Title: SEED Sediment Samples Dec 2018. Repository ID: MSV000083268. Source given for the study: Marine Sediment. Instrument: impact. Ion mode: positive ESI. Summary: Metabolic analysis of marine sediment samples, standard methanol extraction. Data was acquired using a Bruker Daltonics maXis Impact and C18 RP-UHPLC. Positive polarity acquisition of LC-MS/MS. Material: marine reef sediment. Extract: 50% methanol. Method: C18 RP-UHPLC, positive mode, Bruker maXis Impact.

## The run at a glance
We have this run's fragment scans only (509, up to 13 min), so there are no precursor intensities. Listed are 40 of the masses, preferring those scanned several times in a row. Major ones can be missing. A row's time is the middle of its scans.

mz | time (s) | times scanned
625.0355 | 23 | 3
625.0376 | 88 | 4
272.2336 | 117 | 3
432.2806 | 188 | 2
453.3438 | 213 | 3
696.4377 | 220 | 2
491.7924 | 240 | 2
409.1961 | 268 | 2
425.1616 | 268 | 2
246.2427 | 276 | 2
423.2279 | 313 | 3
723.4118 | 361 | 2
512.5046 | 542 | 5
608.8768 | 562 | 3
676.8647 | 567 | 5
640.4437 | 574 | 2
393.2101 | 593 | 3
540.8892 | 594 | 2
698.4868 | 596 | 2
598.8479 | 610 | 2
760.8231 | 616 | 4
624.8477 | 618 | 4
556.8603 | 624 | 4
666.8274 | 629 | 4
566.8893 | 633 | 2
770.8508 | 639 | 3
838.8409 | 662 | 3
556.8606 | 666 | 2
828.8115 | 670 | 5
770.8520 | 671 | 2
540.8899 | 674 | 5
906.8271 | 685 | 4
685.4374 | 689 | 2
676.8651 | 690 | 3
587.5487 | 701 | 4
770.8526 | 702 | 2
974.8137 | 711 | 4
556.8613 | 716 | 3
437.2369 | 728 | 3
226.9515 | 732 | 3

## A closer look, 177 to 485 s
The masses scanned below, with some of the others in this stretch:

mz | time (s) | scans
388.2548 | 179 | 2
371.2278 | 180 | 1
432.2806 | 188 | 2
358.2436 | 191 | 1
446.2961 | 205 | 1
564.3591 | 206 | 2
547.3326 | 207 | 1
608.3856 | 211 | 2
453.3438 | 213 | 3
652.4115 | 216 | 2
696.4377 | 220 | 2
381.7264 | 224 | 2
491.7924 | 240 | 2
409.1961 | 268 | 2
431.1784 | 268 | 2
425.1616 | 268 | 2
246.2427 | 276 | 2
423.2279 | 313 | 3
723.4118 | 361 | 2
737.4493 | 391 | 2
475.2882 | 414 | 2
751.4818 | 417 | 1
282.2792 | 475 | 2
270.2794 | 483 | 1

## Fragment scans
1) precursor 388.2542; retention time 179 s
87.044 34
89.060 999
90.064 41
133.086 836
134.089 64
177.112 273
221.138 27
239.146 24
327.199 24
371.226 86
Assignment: Best structure, with high confidence: Octaethylene glycol, OCCOCCOCCOCCOCCOCCOCCOCCO (C16H34O9, [M+NH4]+). (p = 0.90). Likely class: Organooxygen compounds.
Assigned peaks: 89.060 C4H9O2+ | 133.086 C6H13O3+ | 177.112 C8H17O4+ | 371.226 C16H35O9+ loss of NH3
Possible structures for C16H34O9 [M+NH4]+ (probability): 0.90 Octaethylene glycol, OCCOCCOCCOCCOCCOCCOCCOCCO | 0.10 something else

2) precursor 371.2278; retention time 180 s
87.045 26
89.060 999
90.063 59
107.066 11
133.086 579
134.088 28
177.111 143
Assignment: Appears at about the same time as scan 1, and together they fit one molecule, C16H34O9, as [M+NH4]+ there and [M+H]+ here. Best structure, with high confidence: Octaethylene glycol, OCCOCCOCCOCCOCCOCCOCCOCCO (C16H34O9, [M+H]+). (p = 0.92). Likely class: Organooxygen compounds.
Assigned peaks: 89.060 C4H9O2+ | 133.086 C6H13O3+ | 177.111 C8H17O4+
Possible structures for C16H34O9 [M+H]+ (probability): 0.92 Octaethylene glycol, OCCOCCOCCOCCOCCOCCOCCOCCO | 0.08 something else

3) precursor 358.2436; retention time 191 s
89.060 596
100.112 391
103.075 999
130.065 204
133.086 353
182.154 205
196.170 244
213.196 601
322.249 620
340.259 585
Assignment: Ion formula C15H36NO8+; adduct and structure open. (p = 1.00). Likely class: Organooxygen compounds.
Assigned peaks: 89.060 C4H9O2+ | 103.075 C5H11O2+ | 133.086 C6H13O3+ | 182.154 C11H20NO+ | 196.170 C12H22NO+

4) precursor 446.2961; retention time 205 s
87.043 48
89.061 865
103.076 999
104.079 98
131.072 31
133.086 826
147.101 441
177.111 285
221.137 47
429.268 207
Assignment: Likely formula C19H40O10 ([M+NH4]+, ion C19H44NO10+). (p = 0.99). Likely class: Organooxygen compounds.
Assigned peaks: 87.043 C4H7O2+ | 89.061 C4H9O2+ | 103.076 C5H11O2+ | 133.086 C6H13O3+ | 147.101 C7H15O3+ | 177.111 C8H17O4+ | 221.137 C10H21O5+ | 429.268 C19H41O10+ loss of NH3
Possible structures for C19H40O10 [M+NH4]+ (probability): 0.50 nonaethylene glycol monomethyl ether, COCCOCCOCCOCCOCCOCCOCCOCCOCCO | 0.50 something else

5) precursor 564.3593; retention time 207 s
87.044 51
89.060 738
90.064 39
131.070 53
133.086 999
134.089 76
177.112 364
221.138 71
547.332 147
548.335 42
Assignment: Level 2: dodecaethylene glycol | C24H50O13 | [M+NH4]+ | C(COCCOCCOCCOCCOCCOCCO)OCCOCCOCCOCCOCCO.
Assigned peaks: 87.044 C4H7O2+ | 89.060 C4H9O2+ | 131.070 C6H11O3+ | 133.086 C6H13O3+ | 177.112 C8H17O4+ | 221.138 C10H21O5+ | 547.332 C24H51O13+ loss of NH3

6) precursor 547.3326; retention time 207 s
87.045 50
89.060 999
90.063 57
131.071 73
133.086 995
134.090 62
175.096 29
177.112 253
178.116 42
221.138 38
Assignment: Elutes with scan 5, and the two masses fit one molecule, C24H50O13, as [M+NH4]+ there and [M+H]+ here. That would make the ion C24H51O13+.
Assigned peaks: 89.060 C4H9O2+ | 131.071 C6H11O3+ | 133.086 C6H13O3+ | 177.112 C8H17O4+

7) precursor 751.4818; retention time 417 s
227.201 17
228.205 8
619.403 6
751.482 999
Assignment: Ion formula C36H72NaO14+; adduct and structure open. (p = 0.92).
Assigned peaks: 227.201 C14H27O2+ | 619.403 C30H60NaO11+ | 751.482 C36H72NaO14+ precursor
Possible structures for C36H72O14 [M+Na]+ (probability): 0.25 CCCCCCCCCCCC(=O)OCCOCCOCCOCCOCCOCCOCCOCCOCCOCCOCCOCCO | 0.75 something else

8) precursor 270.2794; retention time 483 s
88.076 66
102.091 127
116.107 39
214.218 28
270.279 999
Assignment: Likely formula C17H35NO ([M+H]+, ion C17H36NO+). (p = 0.99). Likely class: Fatty Acyls.
Assigned peaks: 88.076 C4H10NO+ | 102.091 C5H12NO+ | 116.107 C6H14NO+ | 270.279 C17H36NO+ precursor

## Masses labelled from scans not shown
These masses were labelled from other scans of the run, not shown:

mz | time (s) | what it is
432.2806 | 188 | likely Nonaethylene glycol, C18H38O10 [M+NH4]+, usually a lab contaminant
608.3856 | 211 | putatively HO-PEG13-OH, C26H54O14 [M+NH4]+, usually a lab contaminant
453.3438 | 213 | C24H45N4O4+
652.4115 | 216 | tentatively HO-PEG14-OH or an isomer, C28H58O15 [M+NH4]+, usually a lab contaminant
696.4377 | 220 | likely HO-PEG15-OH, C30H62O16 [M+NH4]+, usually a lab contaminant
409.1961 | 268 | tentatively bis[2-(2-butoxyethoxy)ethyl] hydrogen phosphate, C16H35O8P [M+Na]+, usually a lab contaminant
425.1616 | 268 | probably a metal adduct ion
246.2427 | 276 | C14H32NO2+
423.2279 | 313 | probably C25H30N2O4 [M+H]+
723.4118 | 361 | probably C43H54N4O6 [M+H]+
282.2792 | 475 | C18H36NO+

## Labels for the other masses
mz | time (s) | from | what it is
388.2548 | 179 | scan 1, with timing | probably [M+NH4]+ of the molecule that gives 371.2278 (Octaethylene glycol), usually a lab contaminant
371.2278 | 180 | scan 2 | Octaethylene glycol, C16H34O9 [M+H]+, usually a lab contaminant
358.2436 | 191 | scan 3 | C15H36NO8+, in a PEG-type series, so probably a contaminant
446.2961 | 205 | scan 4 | probably C19H40O10 [M+NH4]+, in a PEG-type series, so probably a contaminant
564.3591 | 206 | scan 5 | putatively dodecaethylene glycol, C24H50O13 [M+NH4]+, usually a lab contaminant
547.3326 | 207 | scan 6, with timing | probably [M+H]+ of the molecule that gives 564.3591 (putatively dodecaethylene glycol), usually a lab contaminant
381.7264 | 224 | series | likely an ethoxylated polymer, one of a series 44.026 Da apart in neutral mass
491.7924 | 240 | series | likely an ethoxylated polymer, one of a series 44.026 Da apart in neutral mass
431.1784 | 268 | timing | probably [M+2Na-H]+ of the molecule that gives 409.1961 (C16H35O8P), usually a lab contaminant
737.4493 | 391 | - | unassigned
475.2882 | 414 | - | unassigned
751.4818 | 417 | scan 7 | C36H72NaO14+
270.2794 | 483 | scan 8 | probably C17H35NO [M+H]+

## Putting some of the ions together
- At 180 s, 2 masses probably come from one molecule, Octaethylene glycol (C16H34O9), usually a lab contaminant: 371.2278 [M+H]+ and 388.2548 [M+NH4]+.
- At 206 s, 2 masses probably come from one molecule, putatively dodecaethylene glycol (C24H50O13), usually a lab contaminant: 564.3591 [M+NH4]+ and 547.3326 [M+H]+.
- At 268 s, 2 masses probably come from one molecule, tentatively bis[2-(2-butoxyethoxy)ethyl] hydrogen phosphate (C16H35O8P), usually a lab contaminant: 409.1961 [M+Na]+ and 431.1784 [M+2Na-H]+.